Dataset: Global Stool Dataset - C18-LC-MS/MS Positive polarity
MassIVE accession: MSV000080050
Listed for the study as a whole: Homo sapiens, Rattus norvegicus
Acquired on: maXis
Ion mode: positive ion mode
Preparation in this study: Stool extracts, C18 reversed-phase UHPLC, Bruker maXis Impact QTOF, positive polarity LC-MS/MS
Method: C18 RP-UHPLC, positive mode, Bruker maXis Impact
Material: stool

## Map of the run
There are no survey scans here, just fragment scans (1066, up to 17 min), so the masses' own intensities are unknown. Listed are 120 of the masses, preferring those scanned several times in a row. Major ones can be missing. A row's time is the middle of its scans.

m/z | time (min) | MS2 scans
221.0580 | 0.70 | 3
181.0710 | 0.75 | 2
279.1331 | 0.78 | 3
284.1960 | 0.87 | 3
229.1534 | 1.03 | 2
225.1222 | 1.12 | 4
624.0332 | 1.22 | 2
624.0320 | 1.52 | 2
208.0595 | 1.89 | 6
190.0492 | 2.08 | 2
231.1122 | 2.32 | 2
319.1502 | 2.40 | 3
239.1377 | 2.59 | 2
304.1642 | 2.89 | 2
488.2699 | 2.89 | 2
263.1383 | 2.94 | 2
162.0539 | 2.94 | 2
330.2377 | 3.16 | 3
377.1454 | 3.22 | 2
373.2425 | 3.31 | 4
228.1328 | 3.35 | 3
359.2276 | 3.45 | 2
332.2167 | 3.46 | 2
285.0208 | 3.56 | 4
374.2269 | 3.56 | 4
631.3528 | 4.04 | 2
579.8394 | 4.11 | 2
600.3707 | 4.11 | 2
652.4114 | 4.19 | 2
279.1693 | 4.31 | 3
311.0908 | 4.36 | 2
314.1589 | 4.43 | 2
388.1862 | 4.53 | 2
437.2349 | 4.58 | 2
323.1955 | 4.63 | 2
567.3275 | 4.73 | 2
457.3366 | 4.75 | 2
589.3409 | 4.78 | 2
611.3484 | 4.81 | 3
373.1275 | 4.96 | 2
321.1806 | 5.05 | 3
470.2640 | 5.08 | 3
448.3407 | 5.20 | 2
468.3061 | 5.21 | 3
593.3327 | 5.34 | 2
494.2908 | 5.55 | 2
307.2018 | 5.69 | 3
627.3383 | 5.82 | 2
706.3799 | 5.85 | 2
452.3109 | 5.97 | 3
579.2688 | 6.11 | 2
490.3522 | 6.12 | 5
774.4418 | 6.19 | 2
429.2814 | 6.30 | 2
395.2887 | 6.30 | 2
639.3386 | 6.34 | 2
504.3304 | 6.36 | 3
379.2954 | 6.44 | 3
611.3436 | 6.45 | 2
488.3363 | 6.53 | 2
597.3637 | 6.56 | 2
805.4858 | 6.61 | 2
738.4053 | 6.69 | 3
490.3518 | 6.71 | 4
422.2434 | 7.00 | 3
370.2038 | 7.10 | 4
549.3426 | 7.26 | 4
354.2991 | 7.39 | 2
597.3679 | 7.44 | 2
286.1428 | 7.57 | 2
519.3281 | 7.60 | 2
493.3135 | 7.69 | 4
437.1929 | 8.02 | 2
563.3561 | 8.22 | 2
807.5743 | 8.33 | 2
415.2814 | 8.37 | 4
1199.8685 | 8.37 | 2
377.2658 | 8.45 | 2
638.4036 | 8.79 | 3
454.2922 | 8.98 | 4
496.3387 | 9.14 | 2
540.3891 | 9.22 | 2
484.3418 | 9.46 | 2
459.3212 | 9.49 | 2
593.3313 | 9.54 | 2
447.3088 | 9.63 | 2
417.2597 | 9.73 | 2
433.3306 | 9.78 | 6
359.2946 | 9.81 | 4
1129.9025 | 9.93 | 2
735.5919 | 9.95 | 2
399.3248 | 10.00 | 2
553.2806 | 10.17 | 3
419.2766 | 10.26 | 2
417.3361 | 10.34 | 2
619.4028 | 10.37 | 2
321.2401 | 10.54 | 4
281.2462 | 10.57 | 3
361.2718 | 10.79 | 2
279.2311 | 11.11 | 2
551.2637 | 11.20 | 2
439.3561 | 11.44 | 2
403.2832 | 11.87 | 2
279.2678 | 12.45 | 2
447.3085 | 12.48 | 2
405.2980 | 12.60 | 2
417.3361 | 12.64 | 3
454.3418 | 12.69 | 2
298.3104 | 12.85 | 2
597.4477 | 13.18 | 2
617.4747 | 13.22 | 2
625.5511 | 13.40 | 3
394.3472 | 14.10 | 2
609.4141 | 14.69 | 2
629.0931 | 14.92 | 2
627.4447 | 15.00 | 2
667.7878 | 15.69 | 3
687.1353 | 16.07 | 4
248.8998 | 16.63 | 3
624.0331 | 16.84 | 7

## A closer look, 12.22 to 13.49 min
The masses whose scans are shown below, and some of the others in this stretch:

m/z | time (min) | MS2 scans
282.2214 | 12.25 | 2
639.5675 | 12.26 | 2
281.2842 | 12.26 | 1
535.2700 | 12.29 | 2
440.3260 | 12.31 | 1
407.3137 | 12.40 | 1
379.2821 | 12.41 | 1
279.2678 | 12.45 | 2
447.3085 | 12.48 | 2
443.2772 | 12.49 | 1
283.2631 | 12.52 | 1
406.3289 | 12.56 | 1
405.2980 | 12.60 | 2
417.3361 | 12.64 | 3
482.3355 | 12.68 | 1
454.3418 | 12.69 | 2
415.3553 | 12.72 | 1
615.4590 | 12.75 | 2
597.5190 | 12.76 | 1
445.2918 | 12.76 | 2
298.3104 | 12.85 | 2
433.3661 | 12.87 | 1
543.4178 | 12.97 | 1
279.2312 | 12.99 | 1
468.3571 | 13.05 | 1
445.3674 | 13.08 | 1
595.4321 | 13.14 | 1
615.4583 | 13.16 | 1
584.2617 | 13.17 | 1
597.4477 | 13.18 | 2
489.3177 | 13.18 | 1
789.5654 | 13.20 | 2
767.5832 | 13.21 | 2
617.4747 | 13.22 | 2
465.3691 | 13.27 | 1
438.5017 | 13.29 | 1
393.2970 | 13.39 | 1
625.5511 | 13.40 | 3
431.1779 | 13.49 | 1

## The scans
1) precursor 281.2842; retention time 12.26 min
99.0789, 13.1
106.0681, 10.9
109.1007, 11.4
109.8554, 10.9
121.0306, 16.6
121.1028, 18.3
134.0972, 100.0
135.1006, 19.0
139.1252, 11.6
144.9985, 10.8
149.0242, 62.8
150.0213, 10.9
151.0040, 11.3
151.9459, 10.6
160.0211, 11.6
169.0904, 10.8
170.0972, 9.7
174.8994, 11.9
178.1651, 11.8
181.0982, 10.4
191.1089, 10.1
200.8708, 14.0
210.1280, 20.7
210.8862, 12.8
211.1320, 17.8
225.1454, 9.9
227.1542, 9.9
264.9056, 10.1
Small ions: 109.1007 C8H13+.

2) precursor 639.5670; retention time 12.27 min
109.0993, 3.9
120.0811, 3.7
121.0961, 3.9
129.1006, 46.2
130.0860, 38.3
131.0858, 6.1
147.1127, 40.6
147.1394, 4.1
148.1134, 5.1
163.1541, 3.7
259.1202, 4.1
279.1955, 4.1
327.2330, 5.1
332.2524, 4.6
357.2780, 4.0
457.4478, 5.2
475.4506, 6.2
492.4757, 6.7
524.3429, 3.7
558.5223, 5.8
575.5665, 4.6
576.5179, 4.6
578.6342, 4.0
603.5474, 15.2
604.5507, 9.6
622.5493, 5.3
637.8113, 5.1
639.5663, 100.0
Small ions: 163.1541 C6H19N4O+, 130.0860 C6H12NO2+, 121.0961 C4H13N2O2+.

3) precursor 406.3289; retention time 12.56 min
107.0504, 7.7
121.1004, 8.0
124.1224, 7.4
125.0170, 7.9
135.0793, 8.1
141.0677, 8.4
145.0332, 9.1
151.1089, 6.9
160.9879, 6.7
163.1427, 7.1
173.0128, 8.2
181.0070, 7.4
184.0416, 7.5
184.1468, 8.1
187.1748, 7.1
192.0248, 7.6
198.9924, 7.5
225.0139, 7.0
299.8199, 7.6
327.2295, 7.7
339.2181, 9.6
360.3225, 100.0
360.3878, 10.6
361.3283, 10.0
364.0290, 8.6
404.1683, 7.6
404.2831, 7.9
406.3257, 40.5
The ion is C23H45NNaO3+. Another ion of the same compound would help confirm this.
Peak assignments:
- 121.1004 C9H13+
- 135.0793 C9H11O+
- 151.1089 C8H16NaO+
- 360.3225 C22H43NNaO+
- 406.3257 C23H45NNaO3+ precursor

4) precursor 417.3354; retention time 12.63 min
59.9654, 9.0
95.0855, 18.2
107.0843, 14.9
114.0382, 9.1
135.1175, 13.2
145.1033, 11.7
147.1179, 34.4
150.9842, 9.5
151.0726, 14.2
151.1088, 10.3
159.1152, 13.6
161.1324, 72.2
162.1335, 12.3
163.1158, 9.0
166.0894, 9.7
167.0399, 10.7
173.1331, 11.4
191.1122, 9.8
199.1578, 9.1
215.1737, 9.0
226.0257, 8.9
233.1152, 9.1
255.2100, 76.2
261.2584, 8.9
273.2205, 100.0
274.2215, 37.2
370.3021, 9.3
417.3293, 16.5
[M+H]+ of C27H44O3; a weak lead is Tigogenin, CC1CCC2(OC1)OC1CC3C4CCC5CC(O)CCC5(C)C4CCC3(C)C1C2C or something close to it.
Peak assignments:
- 95.0855 C7H11+
- 107.0843 C8H11+
- 159.1152 C12H15+
- 161.1324 C12H17+
- 233.1152 C14H17O3+
- 255.2100 C19H27+
- 273.2205 C19H29O+
Possible structures for C27H44O3 [M+H]+ (probability):
- Tigogenin, CC1CCC2(OC1)OC1CC3C4CCC5CC(O)CCC5(C)C4CCC3(C)C1C2C, p=0.26
- CC1CCC2(OC1)OC1CC3C4CCC5CCC(O)CC5(C)C4CCC3(C)C1C2C, p=0.15
- CC1=C(CCC(C)CO)OC2CC3C4CCC5CC(O)CCC5(C)C4CCC3(C)C12, p=0.12
- CC1CCC2(OC1)OC1CC3C4CCC5CCCCC5(C)C4CC(O)C3(C)C1C2C, p=0.07
- CC1CCC2(OC1)OC1CC3C4CCC5C(O)CCCC5(C)C4CCC3(C)C1C2C, p=0.04
- other, p=0.36

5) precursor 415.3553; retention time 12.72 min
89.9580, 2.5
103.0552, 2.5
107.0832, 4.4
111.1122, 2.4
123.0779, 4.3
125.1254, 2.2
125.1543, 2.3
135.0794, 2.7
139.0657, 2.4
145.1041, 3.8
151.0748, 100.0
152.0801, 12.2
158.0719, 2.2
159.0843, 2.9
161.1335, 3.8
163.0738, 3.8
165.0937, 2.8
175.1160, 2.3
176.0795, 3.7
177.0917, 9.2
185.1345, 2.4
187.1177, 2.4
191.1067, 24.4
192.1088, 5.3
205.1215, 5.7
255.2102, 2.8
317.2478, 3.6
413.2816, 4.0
Ion formula probably C28H47O2+. A better scan would help confirm this.
Peak assignments:
- 151.0748 C9H11O2+
- 191.1067 C12H15O2+
- 205.1215 C13H17O2+
Possible structures for C28H46O2 [M+H]+ (probability):
- CC(C)=CCCC(C)CCCC(C)CCCC1(C)CCc2cc(O)c(C)c(C)c2O1, p=0.09
- CC(C)=CCCC(C)CCCC(C)CCCC1(C)CCc2c(C)c(O)cc(C)c2O1, p=0.05
- CC(=CCCC(C)CCCC1(C)CCc2c(C)c(O)cc(C)c2O1)CCCC(C)C, p=0.05
- CC(=CCCC(C)CCCC1(C)CCc2cc(O)c(C)c(C)c2O1)CCCC(C)C, p=0.05
- CC(=CCCC1(C)CCc2cc(O)c(C)c(C)c2O1)CCCC(C)CCCC(C)C, p=0.03
- other, p=0.73

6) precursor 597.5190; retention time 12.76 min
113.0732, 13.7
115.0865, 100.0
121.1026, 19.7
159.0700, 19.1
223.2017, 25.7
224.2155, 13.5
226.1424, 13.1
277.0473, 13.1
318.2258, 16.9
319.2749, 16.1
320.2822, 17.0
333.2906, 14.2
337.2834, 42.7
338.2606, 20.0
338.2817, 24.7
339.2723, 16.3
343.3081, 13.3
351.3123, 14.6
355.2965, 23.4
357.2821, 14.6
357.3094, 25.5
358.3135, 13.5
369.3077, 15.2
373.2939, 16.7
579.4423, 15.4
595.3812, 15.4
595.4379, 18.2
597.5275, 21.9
Ion formula probably C35H69N2O5+. A better scan would help confirm this.

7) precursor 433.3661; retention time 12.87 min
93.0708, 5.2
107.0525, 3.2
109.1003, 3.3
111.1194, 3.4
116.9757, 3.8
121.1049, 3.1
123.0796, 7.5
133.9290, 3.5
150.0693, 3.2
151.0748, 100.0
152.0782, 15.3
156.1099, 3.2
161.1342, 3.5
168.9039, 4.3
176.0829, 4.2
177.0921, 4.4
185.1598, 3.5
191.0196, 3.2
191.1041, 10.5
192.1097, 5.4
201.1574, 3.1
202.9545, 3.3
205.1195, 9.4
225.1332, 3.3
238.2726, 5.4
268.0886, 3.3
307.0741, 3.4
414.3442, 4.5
Ion C28H49O3+, likely [M+H]+ of C28H48O3; structure open. A better scan would help confirm this.
Peak assignments:
- 123.0796 C8H11O+
- 151.0748 C9H11O2+
Possible structures for C28H48O3 [M+H]+ (probability):
- 13'-Hydroxy-gamma-tocopherol, Cc1c(O)cc2c(c1C)OC(C)(CCCC(C)CCCC(C)CCCC(C)CO)CC2, p=0.17
- other, p=0.83

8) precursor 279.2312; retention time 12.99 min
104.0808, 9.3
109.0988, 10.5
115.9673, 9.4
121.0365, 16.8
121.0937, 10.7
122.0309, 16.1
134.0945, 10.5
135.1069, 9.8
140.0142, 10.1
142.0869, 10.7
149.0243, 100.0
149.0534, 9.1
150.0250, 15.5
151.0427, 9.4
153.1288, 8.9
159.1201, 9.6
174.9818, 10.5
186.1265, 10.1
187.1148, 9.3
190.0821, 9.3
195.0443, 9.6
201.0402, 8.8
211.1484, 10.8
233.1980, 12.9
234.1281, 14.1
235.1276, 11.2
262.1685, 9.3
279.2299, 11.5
Ion formula probably C18H31O2+. Some main peaks are unassigned, so the spectrum may be mixed.

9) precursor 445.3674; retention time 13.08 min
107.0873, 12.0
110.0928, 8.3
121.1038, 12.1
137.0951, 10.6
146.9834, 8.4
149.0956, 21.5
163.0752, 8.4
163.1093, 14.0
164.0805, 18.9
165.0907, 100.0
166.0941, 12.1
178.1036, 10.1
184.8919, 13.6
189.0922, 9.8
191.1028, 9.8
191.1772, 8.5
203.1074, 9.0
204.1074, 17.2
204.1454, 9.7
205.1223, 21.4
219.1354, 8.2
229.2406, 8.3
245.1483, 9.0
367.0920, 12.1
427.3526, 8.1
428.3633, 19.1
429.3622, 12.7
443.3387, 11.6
Ion C29H49O3+, likely [M+H]+ of C29H48O3; structure open. Class: Prenol lipids.
Peak assignments:
- 137.0951 C9H13O+
- 149.0956 C10H13O+
- 163.0752 C10H11O2+
- 165.0907 C10H13O2+
- 205.1223 C13H17O2+
- 428.3633 C29H48O2+•

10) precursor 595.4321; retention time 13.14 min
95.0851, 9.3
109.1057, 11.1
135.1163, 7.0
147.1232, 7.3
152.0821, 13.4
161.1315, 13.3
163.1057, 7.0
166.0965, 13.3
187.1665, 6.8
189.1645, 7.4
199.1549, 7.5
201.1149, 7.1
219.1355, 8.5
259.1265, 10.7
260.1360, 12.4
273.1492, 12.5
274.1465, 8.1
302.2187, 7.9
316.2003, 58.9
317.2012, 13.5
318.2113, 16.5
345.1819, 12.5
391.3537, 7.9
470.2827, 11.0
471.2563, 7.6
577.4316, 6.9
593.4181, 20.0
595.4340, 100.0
Small ions: 166.0965 C8H12N3O+, 161.1315 C12H17+, 147.1232 C5H15N4O+, 135.1163 C10H15+, 95.0851 C7H11+.

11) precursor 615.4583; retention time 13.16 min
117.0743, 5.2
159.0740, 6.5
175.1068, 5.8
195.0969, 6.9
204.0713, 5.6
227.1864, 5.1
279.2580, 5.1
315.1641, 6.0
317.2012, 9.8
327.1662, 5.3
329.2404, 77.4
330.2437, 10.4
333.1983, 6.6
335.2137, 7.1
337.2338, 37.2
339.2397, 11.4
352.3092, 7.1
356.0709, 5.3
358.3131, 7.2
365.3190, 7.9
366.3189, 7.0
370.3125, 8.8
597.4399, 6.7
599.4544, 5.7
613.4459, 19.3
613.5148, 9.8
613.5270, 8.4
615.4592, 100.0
Ion formula probably C36H64NaO6+. This spectrum alone may not be enough to confirm it.

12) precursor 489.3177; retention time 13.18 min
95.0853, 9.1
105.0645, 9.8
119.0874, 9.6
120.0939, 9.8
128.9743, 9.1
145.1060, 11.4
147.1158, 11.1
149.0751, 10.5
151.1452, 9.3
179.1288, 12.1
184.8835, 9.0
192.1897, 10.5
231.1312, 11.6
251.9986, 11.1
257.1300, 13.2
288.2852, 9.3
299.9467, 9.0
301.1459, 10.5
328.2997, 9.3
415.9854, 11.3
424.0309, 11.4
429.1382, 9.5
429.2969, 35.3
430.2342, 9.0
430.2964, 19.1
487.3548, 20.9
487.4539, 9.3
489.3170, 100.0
Ion formula probably C27H46NaO6+.

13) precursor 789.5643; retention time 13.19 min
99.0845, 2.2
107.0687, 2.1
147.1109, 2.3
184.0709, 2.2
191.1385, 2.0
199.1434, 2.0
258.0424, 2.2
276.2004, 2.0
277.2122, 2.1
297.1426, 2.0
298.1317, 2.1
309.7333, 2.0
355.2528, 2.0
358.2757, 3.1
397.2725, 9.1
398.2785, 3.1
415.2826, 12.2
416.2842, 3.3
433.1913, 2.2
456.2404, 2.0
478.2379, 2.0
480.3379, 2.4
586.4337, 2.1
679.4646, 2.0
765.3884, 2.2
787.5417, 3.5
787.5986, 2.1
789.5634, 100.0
Ion formula probably C48H78NaO7+. A better scan would help confirm this.

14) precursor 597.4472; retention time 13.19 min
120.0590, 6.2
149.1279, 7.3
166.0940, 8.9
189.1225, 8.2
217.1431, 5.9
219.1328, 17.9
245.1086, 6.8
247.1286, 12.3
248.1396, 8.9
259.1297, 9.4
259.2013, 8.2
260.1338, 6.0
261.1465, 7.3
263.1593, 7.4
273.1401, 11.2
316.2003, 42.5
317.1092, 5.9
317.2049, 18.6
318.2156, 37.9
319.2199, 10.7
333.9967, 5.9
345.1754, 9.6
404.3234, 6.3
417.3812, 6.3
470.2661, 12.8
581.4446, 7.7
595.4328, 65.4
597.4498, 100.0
Small ions: 149.1279 C6H17N2O2+.

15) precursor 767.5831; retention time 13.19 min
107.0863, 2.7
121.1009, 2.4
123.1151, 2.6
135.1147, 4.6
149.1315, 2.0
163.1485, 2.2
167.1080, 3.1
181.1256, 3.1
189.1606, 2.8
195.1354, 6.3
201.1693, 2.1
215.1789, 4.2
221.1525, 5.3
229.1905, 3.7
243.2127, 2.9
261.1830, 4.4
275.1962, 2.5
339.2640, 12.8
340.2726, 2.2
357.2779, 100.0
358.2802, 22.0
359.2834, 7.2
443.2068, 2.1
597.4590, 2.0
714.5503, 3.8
The ion is C48H79O7+. Class: Steroids and steroid derivatives. A better scan would help confirm this.
Peak assignments:
- 215.1789 C16H23+
- 221.1525 C14H21O2+
- 261.1830 C17H25O2+
- 357.2779 C24H37O2+

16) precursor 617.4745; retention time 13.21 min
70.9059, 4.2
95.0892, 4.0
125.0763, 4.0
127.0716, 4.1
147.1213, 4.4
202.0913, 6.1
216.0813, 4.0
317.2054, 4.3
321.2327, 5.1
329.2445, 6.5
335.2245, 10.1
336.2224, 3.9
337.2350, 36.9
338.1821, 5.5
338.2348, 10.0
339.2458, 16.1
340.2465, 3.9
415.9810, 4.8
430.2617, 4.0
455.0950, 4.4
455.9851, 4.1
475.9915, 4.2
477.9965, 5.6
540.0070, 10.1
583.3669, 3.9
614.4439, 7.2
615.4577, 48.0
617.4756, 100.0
Ion formula probably C36H66NaO6+.

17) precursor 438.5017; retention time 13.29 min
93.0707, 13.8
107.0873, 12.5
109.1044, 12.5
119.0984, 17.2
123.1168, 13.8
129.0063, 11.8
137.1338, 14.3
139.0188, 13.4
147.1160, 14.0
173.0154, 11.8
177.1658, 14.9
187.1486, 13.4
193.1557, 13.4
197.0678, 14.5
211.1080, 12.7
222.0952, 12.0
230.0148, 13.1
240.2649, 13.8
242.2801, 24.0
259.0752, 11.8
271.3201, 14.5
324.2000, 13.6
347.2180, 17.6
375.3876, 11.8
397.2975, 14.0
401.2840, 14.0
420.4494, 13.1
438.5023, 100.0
Ion formula probably C30H64N+. A better scan would help confirm this. Some main peaks are unassigned, so the spectrum may be mixed.

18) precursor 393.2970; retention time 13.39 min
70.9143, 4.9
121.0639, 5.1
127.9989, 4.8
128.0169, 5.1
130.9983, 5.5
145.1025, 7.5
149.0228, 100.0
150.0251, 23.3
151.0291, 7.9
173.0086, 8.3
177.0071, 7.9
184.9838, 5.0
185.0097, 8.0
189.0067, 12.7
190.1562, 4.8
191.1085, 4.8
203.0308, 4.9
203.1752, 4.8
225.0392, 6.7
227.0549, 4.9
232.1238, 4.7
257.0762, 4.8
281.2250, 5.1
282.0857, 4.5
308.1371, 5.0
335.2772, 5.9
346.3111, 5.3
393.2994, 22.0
Ion formula probably C22H42NaO4+. A better scan would help confirm this.

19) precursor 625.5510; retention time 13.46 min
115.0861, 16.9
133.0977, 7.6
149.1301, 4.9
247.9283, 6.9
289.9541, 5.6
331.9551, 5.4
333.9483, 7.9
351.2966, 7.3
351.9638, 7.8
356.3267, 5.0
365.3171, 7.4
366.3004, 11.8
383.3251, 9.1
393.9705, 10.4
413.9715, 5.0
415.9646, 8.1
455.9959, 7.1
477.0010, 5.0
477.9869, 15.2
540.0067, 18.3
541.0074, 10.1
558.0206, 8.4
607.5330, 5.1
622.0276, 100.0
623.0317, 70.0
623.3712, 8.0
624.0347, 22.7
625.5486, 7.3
The ion is C37H73N2O5+. Some main peaks are unassigned, so the spectrum may be mixed.

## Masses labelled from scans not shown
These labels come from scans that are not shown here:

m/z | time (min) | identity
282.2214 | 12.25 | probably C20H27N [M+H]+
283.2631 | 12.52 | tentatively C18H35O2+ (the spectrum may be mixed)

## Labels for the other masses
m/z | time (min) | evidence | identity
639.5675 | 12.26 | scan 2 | not assigned
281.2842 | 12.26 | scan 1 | not assigned
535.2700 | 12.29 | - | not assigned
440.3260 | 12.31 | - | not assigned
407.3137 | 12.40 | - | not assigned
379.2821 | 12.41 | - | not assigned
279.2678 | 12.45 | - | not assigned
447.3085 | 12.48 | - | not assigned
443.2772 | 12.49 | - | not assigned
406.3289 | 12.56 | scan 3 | probably C23H45NNaO3+
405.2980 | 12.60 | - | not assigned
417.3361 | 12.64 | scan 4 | tentatively Tigogenin or an isomer, C27H44O3 [M+H]+
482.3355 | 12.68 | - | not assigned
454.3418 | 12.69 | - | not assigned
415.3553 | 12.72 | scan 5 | tentatively C28H47O2+
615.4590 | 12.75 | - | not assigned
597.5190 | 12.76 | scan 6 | tentatively C35H69N2O5+
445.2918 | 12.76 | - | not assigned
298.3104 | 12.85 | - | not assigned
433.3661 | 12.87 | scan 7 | probably C28H48O3 [M+H]+
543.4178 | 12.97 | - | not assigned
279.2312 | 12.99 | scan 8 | tentatively C18H31O2+ (the spectrum may be mixed)
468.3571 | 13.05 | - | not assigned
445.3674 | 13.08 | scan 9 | probably C29H48O3 [M+H]+
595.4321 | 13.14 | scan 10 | not assigned
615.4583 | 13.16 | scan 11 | tentatively C36H64NaO6+
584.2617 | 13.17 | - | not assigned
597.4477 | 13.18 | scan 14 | not assigned
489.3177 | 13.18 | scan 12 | tentatively C27H46NaO6+
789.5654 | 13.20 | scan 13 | tentatively C48H78NaO7+
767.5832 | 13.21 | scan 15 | probably C48H79O7+
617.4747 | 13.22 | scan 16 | tentatively C36H66NaO6+
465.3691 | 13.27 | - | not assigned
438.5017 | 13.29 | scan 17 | tentatively C30H64N+ (the spectrum may be mixed)
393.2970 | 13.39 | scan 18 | tentatively C22H42NaO4+
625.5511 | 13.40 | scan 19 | probably C37H73N2O5+ (the spectrum may be mixed)
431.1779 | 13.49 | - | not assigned